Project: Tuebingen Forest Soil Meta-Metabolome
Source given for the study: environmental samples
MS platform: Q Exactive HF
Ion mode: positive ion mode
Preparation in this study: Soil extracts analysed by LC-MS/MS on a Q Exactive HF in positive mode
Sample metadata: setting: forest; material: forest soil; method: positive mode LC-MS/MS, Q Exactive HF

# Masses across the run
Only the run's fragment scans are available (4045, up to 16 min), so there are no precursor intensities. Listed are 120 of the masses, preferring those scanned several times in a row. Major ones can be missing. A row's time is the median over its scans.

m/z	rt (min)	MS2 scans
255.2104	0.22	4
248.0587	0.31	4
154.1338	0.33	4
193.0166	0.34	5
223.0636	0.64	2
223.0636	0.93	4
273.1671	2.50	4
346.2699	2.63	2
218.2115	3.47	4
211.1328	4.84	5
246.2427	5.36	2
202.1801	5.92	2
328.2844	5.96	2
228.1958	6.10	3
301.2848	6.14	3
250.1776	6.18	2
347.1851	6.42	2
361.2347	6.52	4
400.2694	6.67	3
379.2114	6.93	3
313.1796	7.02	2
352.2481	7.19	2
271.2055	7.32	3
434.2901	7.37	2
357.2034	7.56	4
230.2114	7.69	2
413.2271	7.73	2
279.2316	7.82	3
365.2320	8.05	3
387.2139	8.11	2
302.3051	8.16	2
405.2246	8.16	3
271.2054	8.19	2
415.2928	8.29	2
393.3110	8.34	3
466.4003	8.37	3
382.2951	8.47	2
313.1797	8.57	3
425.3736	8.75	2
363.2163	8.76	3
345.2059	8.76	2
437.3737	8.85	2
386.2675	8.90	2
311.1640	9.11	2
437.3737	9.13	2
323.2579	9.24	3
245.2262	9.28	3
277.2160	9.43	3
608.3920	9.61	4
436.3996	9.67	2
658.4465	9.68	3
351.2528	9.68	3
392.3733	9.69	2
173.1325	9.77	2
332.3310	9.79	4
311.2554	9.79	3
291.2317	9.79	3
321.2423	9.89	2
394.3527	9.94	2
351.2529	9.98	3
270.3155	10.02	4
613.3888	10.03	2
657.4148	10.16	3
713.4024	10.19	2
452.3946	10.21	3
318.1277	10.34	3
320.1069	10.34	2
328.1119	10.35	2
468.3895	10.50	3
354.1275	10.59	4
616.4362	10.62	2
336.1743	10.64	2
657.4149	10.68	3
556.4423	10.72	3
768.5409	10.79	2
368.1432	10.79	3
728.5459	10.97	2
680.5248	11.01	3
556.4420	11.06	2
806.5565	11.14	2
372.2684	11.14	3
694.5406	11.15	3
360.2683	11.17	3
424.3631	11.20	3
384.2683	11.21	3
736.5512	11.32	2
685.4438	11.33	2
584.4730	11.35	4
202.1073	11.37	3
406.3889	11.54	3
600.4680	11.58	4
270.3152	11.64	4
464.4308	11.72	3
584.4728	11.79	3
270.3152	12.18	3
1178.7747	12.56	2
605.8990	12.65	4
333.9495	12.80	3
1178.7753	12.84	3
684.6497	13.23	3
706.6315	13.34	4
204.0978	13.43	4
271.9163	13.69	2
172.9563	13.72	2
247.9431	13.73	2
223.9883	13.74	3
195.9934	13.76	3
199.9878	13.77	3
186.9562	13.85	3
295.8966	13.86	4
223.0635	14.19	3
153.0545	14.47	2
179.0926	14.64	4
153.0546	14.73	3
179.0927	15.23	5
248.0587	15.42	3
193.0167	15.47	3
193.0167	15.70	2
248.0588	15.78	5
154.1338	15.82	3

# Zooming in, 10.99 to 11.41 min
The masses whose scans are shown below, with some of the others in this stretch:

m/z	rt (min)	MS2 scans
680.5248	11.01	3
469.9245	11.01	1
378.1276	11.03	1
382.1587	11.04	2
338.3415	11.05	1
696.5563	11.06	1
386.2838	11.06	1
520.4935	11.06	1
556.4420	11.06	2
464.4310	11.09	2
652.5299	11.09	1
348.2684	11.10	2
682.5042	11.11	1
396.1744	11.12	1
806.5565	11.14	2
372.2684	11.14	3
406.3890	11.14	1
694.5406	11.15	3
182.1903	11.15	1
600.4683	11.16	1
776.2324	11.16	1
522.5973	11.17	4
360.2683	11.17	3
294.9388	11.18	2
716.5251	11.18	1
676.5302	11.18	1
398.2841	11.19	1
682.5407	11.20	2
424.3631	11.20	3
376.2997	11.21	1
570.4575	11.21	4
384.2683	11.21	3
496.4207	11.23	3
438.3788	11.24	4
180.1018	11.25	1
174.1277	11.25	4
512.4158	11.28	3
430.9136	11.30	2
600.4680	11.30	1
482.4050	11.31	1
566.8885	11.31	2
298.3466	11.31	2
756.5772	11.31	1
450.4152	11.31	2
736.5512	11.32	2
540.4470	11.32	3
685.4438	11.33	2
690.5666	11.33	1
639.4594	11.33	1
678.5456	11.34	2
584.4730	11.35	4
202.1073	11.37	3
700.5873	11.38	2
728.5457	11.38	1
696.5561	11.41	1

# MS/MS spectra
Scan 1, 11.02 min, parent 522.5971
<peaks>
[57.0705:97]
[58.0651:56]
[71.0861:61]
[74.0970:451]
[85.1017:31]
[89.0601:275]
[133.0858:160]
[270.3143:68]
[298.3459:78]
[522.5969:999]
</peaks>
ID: Ion formula C36H76N+; adduct and structure open.
Structure candidates for C36H76N [M]+, most likely first:
- 0.07 hexadecyl-dimethyl-octadecylazanium, CCCCCCCCCCCCCCCCCC[N+](C)(C)CCCCCCCCCCCCCCCC
- 0.04 diethyl(dihexadecyl)azanium, CCCCCCCCCCCCCCCC[N+](CC)(CC)CCCCCCCCCCCCCCCC
- 0.89 none of these
Peak formulas, by exact mass:
- 57.0705 = C4H9+
- 58.0651 = C3H8N+
- 71.0861 = C5H11+
- 74.0970 = C4H12N+
- 85.1017 = C6H13+
- 522.5969 = C36H76N+ (precursor)

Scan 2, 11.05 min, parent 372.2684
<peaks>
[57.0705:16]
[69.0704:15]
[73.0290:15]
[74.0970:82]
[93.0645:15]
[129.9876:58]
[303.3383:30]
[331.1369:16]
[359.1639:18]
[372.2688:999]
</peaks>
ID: Small ions: 74.0970 C4H12N+, 69.0704 C5H9+.

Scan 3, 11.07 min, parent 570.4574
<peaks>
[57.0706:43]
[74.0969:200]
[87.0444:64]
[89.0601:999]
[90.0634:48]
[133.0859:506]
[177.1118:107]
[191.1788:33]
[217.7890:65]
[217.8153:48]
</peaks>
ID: Likely formula C29H60O9 ([M+NH4]+, ion C29H64NO9+). Class: Organooxygen compounds.
Structure candidates for C29H60O9 [M+NH4]+, most likely first:
- 0.19 CCCCCCCCCCCCCOCCOCCOCCOCCOCCOCCOCCOCCO
- 0.81 none of these
Peak formulas, by exact mass:
- 57.0706 = C4H9+
- 87.0444 = C4H7O2+
- 89.0601 = C4H9O2+
- 177.1118 = C8H17O4+

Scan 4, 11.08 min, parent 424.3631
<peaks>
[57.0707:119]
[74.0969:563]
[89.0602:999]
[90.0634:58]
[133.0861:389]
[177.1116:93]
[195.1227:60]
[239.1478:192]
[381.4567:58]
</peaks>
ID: Ion formula C22H50NO6+; adduct and structure open. Class: Organooxygen compounds.
Peak formulas, by exact mass:
- 57.0707 = C4H9+
- 195.1227 = C8H19O5+

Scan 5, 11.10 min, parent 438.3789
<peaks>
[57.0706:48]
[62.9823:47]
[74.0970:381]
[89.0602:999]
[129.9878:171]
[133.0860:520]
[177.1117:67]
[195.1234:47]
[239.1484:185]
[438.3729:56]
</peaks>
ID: Ion formula C23H52NO6+; adduct and structure open. Class: Organooxygen compounds.
Peak formulas, by exact mass:
- 57.0706 = C4H9+
- 195.1234 = C8H19O5+
- 239.1484 = C10H23O6+ (C13H29N lost)

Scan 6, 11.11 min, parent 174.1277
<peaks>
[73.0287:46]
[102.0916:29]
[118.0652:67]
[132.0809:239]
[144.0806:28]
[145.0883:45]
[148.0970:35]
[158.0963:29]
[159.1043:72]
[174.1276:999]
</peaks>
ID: Likely 2,2,4-Trimethyl-1,2-dihydroquinoline, CC1=CC(C)(C)Nc2ccccc21 (C12H15N, [M+H]+). Class: Quinolines and derivatives.
Structure candidates for C12H15N [M+H]+, most likely first:
- 0.75 2,2,4-Trimethyl-1,2-dihydroquinoline, CC1=CC(C)(C)Nc2ccccc21
- 0.25 none of these
Peak formulas, by exact mass:
- 118.0652 = C8H8N+ (C4H8 lost)
- 132.0809 = C9H10N+ (C3H6 lost)
- 144.0806 = C10H10N+ (C2H6 lost)
- 145.0883 = C10H11N+•
- 158.0963 = C11H12N+ (CH4 lost)
- 159.1043 = C11H13N+•
- 174.1276 = C12H16N+ (precursor)

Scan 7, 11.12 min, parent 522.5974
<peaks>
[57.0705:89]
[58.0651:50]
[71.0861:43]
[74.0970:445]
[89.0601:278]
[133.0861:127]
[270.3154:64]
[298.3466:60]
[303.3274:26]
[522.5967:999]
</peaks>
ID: Ion formula C36H76N+; adduct and structure open. Class: Organonitrogen compounds.
Structure candidates for C36H76N [M]+, most likely first:
- 0.07 hexadecyl-dimethyl-octadecylazanium, CCCCCCCCCCCCCCCCCC[N+](C)(C)CCCCCCCCCCCCCCCC
- 0.04 diethyl(dihexadecyl)azanium, CCCCCCCCCCCCCCCC[N+](CC)(CC)CCCCCCCCCCCCCCCC
- 0.89 none of these
Peak formulas, by exact mass:
- 57.0705 = C4H9+
- 58.0651 = C3H8N+
- 71.0861 = C5H11+
- 74.0970 = C4H12N+
- 270.3154 = C18H40N+
- 298.3466 = C20H44N+
- 522.5967 = C36H76N+ (precursor)

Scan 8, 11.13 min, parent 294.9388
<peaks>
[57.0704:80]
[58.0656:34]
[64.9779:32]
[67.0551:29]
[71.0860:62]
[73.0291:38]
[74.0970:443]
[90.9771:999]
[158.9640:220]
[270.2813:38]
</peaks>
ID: Reads as salt cluster ion.

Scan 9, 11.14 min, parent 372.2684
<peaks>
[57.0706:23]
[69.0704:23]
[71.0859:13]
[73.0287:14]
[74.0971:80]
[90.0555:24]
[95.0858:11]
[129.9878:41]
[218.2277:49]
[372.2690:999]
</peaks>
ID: Small ions: 95.0858 C7H11+, 90.0555 C3H8NO2+, 73.0287 C3H5O2+, 71.0859 C5H11+, 69.0704 C5H9+.

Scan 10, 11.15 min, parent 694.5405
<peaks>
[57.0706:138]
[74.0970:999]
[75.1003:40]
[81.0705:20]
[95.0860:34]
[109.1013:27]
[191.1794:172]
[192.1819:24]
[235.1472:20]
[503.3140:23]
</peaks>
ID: Tentative composition C44H72NO5+.
Peak formulas, by exact mass:
- 57.0706 = C4H9+
- 74.0970 = C4H12N+
- 191.1794 = C14H23+

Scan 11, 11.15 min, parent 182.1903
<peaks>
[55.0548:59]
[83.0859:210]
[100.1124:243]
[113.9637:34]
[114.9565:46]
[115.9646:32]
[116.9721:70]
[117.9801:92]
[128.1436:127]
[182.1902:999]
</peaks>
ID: Ion formula C12H24N+; adduct and structure open.
Peak formulas, by exact mass:
- 55.0548 = C4H7+ (C8H17N lost)
- 83.0859 = C6H11+ (C6H13N lost)
- 100.1124 = C6H14N+ (C6H10 lost)
- 128.1436 = C8H18N+ (C4H6 lost)
- 182.1902 = C12H24N+ (precursor)

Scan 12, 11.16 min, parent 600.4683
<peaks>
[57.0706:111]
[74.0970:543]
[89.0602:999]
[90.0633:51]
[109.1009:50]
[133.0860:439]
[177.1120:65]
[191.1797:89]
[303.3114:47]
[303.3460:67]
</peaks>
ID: Ion formula C30H66NO10+; adduct and structure open. Class: Organooxygen compounds.
Peak formulas, by exact mass:
- 57.0706 = C4H9+
- 89.0602 = C4H9O2+
- 109.1009 = C8H13+
- 177.1120 = C8H17O4+
- 191.1797 = C14H23+

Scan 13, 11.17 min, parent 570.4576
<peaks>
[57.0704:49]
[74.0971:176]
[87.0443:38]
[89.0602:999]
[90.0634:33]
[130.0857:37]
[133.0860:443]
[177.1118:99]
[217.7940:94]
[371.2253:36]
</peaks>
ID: Likely formula C29H60O9 ([M+NH4]+, ion C29H64NO9+). Class: Organooxygen compounds.
Structure candidates for C29H60O9 [M+NH4]+, most likely first:
- 0.19 CCCCCCCCCCCCCOCCOCCOCCOCCOCCOCCOCCOCCO
- 0.81 none of these
Peak formulas, by exact mass:
- 57.0704 = C4H9+
- 89.0602 = C4H9O2+
- 177.1118 = C8H17O4+

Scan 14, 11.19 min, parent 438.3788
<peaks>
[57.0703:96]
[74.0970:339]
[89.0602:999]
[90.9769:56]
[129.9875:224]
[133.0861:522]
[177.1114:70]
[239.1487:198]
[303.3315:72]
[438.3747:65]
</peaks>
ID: Ion formula C23H52NO6+; adduct and structure open. Class: Organooxygen compounds.
Peak formulas, by exact mass:
- 57.0703 = C4H9+
- 239.1487 = C10H23O6+ (C13H29N lost)
- 438.3747 = C23H52NO6+ (precursor)

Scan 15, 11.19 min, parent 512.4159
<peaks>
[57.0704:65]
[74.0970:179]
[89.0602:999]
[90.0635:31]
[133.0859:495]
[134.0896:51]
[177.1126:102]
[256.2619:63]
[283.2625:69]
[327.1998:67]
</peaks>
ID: [M+NH4]+ of C26H54O8; a weak lead is Dodecylheptaglycol, CCCCCCCCCCCCOCCOCCOCCOCCOCCOCCOCCO or something close to it. Class: Organooxygen compounds.
Peak formulas, by exact mass:
- 57.0704 = C4H9+
- 89.0602 = C4H9O2+
- 177.1126 = C8H17O4+

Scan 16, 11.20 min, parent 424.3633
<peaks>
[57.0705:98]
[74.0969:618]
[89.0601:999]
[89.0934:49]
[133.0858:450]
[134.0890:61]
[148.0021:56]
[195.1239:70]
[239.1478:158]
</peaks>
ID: Ion formula C22H50NO6+; adduct and structure open.
Peak formulas, by exact mass:
- 57.0705 = C4H9+
- 195.1239 = C8H19O5+

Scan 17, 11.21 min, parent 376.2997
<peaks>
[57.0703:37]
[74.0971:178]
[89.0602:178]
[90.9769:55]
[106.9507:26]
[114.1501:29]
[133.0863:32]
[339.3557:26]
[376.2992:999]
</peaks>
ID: Small ions: 89.0602 C4H9O2+, 57.0703 C4H9+. Commonly read as 89.0602 (polyethylene glycol unit), though other structures fit.

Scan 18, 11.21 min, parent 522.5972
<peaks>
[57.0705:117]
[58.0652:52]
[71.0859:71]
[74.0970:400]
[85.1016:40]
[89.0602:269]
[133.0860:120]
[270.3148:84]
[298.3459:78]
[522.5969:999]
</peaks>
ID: Ion formula C36H76N+; adduct and structure open. Class: Organonitrogen compounds.
Structure candidates for C36H76N [M]+, most likely first:
- 0.07 hexadecyl-dimethyl-octadecylazanium, CCCCCCCCCCCCCCCCCC[N+](C)(C)CCCCCCCCCCCCCCCC
- 0.04 diethyl(dihexadecyl)azanium, CCCCCCCCCCCCCCCC[N+](CC)(CC)CCCCCCCCCCCCCCCC
- 0.89 none of these
Peak formulas, by exact mass:
- 57.0705 = C4H9+
- 58.0652 = C3H8N+
- 71.0859 = C5H11+
- 74.0970 = C4H12N+
- 85.1016 = C6H13+
- 522.5969 = C36H76N+ (precursor)

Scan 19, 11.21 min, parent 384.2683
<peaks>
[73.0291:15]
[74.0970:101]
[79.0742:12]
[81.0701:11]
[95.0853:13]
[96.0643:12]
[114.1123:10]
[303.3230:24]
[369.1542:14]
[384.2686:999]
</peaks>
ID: Small ions: 95.0853 C7H11+, 81.0701 C6H9+.

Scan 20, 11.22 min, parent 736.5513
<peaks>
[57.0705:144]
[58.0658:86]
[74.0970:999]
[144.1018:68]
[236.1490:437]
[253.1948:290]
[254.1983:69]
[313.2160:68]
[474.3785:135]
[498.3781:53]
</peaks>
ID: Small ions: 144.1018 C7H14NO2+, 74.0970 C4H12N+.

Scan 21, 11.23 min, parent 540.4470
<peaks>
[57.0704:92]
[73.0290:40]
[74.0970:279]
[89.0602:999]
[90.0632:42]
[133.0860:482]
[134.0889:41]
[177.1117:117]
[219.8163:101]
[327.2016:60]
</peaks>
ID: Ion formula C28H62NO8+; adduct and structure open.
Peak formulas, by exact mass:
- 57.0704 = C4H9+
- 327.2016 = C14H31O8+

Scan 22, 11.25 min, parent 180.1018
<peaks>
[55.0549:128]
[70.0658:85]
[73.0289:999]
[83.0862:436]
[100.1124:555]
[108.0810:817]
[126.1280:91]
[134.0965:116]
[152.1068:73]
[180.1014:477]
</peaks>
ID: Ion formula C10H14NO2+; adduct and structure open.
Peak formulas, by exact mass:
- 55.0549 = C4H7+ (C6H7NO2 lost)
- 70.0658 = C4H8N+ (C6H6O2 lost)
- 73.0289 = C3H5O2+ (C7H9N lost)
- 83.0862 = C6H11+ (C4H3NO2 lost)
- 108.0810 = C7H10N+ (C3H4O2 lost)
- 134.0965 = C9H12N+ (CH2O2 lost)
- 152.1068 = C9H14NO+ (CO lost)
- 180.1014 = C10H14NO2+ (precursor)

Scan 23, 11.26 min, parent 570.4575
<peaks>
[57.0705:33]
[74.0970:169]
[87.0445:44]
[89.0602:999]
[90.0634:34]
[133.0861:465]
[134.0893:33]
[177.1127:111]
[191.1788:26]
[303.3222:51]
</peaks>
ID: Likely formula C29H60O9 ([M+NH4]+, ion C29H64NO9+). Class: Organooxygen compounds.
Structure candidates for C29H60O9 [M+NH4]+, most likely first:
- 0.19 CCCCCCCCCCCCCOCCOCCOCCOCCOCCOCCOCCOCCO
- 0.81 none of these
Peak formulas, by exact mass:
- 87.0445 = C4H7O2+
- 89.0602 = C4H9O2+
- 177.1127 = C8H17O4+

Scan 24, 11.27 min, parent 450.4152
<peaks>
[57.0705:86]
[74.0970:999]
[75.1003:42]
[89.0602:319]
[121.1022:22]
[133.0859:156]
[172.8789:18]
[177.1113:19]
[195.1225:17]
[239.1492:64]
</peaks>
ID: Tentative composition C25H56NO5+.
Peak formulas, by exact mass:
- 57.0705 = C4H9+

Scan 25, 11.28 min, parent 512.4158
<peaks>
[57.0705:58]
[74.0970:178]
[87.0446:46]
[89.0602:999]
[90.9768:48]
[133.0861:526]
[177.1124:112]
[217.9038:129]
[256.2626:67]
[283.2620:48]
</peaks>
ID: [M+NH4]+ of C26H54O8; a weak lead is Dodecylheptaglycol, CCCCCCCCCCCCOCCOCCOCCOCCOCCOCCOCCO or something close to it.
Peak formulas, by exact mass:
- 57.0705 = C4H9+
- 87.0446 = C4H7O2+
- 89.0602 = C4H9O2+
- 177.1124 = C8H17O4+

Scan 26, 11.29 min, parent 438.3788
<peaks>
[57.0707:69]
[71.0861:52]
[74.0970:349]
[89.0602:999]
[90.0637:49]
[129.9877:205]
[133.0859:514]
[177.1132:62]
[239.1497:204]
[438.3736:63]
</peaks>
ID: Ion formula C23H52NO6+; adduct and structure open. Class: Organooxygen compounds.
Peak formulas, by exact mass:
- 57.0707 = C4H9+
- 71.0861 = C5H11+
- 239.1497 = C10H23O6+ (C13H29N lost)

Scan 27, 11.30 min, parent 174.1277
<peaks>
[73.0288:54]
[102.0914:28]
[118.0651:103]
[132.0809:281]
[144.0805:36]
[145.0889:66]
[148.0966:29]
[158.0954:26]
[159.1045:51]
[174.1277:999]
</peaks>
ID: Likely 2,2,4-Trimethyl-1,2-dihydroquinoline, CC1=CC(C)(C)Nc2ccccc21 (C12H15N, [M+H]+). Class: Quinolines and derivatives.
Structure candidates for C12H15N [M+H]+, most likely first:
- 0.74 2,2,4-Trimethyl-1,2-dihydroquinoline, CC1=CC(C)(C)Nc2ccccc21
- 0.26 none of these
Peak formulas, by exact mass:
- 118.0651 = C8H8N+ (C4H8 lost)
- 132.0809 = C9H10N+ (C3H6 lost)
- 144.0805 = C10H10N+ (C2H6 lost)
- 145.0889 = C10H11N+•
- 159.1045 = C11H13N+•
- 174.1277 = C12H16N+ (precursor)

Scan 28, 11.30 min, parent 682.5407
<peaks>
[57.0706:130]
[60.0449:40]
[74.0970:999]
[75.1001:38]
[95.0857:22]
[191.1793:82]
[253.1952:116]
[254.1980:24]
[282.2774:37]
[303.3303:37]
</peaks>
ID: Candidate ion formulas, none certain: C43H72NO5+ 0.75. Under C43H72NO5+: assigned ions: 253.1952 C19H25+, 191.1793 C14H23+, 57.0706 C4H9+.

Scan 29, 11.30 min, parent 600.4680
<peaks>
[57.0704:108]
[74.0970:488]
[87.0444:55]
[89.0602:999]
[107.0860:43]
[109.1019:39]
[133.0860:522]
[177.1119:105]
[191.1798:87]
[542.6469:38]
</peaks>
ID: Ion formula C30H66NO10+; adduct and structure open. Class: Organooxygen compounds.
Peak formulas, by exact mass:
- 57.0704 = C4H9+
- 87.0444 = C4H7O2+
- 89.0602 = C4H9O2+
- 107.0860 = C8H11+
- 177.1119 = C8H17O4+
- 191.1798 = C14H23+

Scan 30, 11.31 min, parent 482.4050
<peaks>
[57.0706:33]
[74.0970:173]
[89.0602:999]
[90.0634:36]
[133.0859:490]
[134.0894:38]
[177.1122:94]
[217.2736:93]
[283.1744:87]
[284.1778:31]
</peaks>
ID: Likely formula C25H52O7 ([M+NH4]+, ion C25H56NO7+). Class: Organooxygen compounds.
Structure candidates for C25H52O7 [M+NH4]+, most likely first:
- 0.21 CCCCCCCCCCCCCOCCOCCOCCOCCOCCOCCO
- 0.12 CCCCCCCCCCCC(C)OCCOCCOCCOCCOCCOCCO (in silico)
- 0.03 CC(C)CCCCCCCCCCOCCOCCOCCOCCOCCOCCO
- 0.64 none of these

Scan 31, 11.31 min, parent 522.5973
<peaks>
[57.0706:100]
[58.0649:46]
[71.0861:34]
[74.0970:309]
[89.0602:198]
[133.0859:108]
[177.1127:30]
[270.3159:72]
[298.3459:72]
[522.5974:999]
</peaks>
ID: Ion formula C36H76N+; adduct and structure open. Class: Organonitrogen compounds.
Structure candidates for C36H76N [M]+, most likely first:
- 0.07 hexadecyl-dimethyl-octadecylazanium, CCCCCCCCCCCCCCCCCC[N+](C)(C)CCCCCCCCCCCCCCCC
- 0.04 diethyl(dihexadecyl)azanium, CCCCCCCCCCCCCCCC[N+](CC)(CC)CCCCCCCCCCCCCCCC
- 0.89 none of these
Peak formulas, by exact mass:
- 57.0706 = C4H9+
- 58.0649 = C3H8N+
- 71.0861 = C5H11+
- 74.0970 = C4H12N+
- 270.3159 = C18H40N+
- 522.5974 = C36H76N+ (precursor)

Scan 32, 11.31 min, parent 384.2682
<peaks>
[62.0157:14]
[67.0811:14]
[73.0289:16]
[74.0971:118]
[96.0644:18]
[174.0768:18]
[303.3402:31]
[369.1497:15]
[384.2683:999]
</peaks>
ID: Small ions: 174.0768 C7H12NO4+, 73.0289 C3H5O2+.

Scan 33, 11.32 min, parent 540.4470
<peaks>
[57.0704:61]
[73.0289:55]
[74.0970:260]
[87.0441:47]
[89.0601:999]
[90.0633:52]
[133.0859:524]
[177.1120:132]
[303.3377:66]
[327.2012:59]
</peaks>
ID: Ion formula C28H62NO8+; adduct and structure open. Class: Organooxygen compounds.
Peak formulas, by exact mass:
- 57.0704 = C4H9+
- 73.0289 = C3H5O2+
- 87.0441 = C4H7O2+
- 327.2012 = C14H31O8+

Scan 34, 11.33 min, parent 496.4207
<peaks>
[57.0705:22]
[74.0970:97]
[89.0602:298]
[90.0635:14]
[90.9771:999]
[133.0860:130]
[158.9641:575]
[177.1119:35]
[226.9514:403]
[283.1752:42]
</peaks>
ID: Tentative composition C26H58NO7+. Much of the strong signal is not assigned to this ion.

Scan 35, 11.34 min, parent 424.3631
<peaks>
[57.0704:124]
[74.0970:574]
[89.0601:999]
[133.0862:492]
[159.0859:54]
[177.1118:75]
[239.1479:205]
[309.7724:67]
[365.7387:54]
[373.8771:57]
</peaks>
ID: Ion formula C22H50NO6+; adduct and structure open.
Peak formulas, by exact mass:
- 57.0704 = C4H9+

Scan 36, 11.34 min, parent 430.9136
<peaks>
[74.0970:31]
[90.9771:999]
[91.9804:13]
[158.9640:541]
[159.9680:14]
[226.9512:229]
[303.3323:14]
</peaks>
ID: Reads as salt cluster ion.

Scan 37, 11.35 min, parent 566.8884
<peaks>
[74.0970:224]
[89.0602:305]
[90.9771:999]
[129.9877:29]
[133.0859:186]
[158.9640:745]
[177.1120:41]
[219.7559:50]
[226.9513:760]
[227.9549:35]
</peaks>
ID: Reads as salt cluster ion.

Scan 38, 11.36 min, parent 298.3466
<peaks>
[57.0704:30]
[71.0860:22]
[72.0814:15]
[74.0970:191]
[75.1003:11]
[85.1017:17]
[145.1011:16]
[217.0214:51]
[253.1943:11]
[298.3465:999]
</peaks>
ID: Ion formula C20H44N+; adduct and structure open. Class: Organonitrogen compounds.
Peak formulas, by exact mass:
- 57.0704 = C4H9+
- 71.0860 = C5H11+
- 72.0814 = C4H10N+
- 74.0970 = C4H12N+
- 85.1017 = C6H13+
- 298.3465 = C20H44N+ (precursor)

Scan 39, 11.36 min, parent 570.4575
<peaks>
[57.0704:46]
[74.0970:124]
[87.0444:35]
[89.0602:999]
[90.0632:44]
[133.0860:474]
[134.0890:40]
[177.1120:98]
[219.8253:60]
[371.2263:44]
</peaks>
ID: Likely formula C29H60O9 ([M+NH4]+, ion C29H64NO9+). Class: Organooxygen compounds.
Structure candidates for C29H60O9 [M+NH4]+, most likely first:
- 0.26 CCCCCCCCCCCC(C)OCCOCCOCCOCCOCCOCCOCCOCCO
- 0.14 CCCCCCCCCCCCCOCCOCCOCCOCCOCCOCCOCCOCCO
- 0.04 CCCCCCCCCCC(CC)OCCOCCOCCOCCOCCOCCOCCOCCO (in silico)
- 0.03 CCCCCCC(CCCCCC)OCCOCCOCCOCCOCCOCCOCCOCCO (in silico)
- 0.53 none of these
Peak formulas, by exact mass:
- 57.0704 = C4H9+
- 89.0602 = C4H9O2+
- 177.1120 = C8H17O4+

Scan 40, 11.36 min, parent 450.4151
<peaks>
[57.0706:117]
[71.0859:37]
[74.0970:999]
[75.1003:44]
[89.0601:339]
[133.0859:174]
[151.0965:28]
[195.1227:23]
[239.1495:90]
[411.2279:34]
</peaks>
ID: Tentative composition C25H56NO5+.
Peak formulas, by exact mass:
- 57.0706 = C4H9+

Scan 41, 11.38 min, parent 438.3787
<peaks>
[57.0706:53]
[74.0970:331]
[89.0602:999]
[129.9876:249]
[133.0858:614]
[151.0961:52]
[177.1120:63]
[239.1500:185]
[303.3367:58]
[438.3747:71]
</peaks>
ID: Ion formula C23H52NO6+; adduct and structure open. Class: Organooxygen compounds.
Peak formulas, by exact mass:
- 57.0706 = C4H9+
- 151.0961 = C6H15O4+
- 239.1500 = C10H23O6+ (C13H29N lost)
- 438.3747 = C23H52NO6+ (precursor)

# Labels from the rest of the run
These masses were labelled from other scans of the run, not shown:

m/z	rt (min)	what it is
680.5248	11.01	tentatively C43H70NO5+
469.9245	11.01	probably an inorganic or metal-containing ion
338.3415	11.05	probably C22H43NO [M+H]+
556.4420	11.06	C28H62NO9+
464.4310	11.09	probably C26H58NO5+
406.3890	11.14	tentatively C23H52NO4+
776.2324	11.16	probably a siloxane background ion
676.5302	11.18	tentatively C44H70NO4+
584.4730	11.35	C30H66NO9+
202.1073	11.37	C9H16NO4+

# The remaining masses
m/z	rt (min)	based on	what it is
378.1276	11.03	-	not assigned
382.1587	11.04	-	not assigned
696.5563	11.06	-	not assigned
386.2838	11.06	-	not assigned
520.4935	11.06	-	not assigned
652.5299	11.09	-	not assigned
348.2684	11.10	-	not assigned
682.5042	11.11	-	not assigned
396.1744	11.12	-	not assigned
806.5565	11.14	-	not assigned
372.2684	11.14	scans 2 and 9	not assigned
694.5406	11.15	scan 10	tentatively C44H72NO5+
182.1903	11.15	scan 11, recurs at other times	C12H24N+ (perhaps background, or a peak's tail)
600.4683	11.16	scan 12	C30H66NO10+
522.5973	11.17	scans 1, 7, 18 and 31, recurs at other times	C36H76N+ (perhaps background, or a peak's tail)
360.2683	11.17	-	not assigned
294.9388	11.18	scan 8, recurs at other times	probably a salt cluster ion (perhaps background, or a peak's tail)
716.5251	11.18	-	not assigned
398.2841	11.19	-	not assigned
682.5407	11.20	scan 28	not assigned
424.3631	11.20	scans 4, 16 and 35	C22H50NO6+
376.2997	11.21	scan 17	not assigned
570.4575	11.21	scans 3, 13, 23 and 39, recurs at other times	probably C29H60O9 [M+NH4]+ (perhaps background, or a peak's tail)
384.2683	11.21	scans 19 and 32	not assigned
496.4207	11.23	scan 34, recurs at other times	tentatively C26H58NO7+ (the spectrum may be mixed) (perhaps background, or a peak's tail)
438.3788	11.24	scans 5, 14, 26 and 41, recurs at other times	C23H52NO6+ (perhaps background, or a peak's tail)
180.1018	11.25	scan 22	C10H14NO2+
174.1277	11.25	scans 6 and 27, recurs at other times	likely 2,2,4-Trimethyl-1,2-dihydroquinoline, C12H15N [M+H]+, usually a lab contaminant (perhaps background, or a peak's tail)
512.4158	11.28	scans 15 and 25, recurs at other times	tentatively Dodecylheptaglycol or an isomer, C26H54O8 [M+NH4]+, usually a lab contaminant (perhaps background, or a peak's tail)
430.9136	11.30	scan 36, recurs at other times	probably a salt cluster ion (perhaps background, or a peak's tail)
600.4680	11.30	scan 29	C30H66NO10+
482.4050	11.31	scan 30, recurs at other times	probably C25H52O7 [M+NH4]+ (perhaps background, or a peak's tail)
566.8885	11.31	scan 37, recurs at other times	probably a salt cluster ion (perhaps background, or a peak's tail)
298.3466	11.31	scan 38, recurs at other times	C20H44N+ (perhaps background, or a peak's tail)
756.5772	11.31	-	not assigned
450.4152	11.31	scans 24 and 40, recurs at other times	tentatively C25H56NO5+ (perhaps background, or a peak's tail)
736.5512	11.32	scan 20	not assigned
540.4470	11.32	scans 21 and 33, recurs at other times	C28H62NO8+ (perhaps background, or a peak's tail)
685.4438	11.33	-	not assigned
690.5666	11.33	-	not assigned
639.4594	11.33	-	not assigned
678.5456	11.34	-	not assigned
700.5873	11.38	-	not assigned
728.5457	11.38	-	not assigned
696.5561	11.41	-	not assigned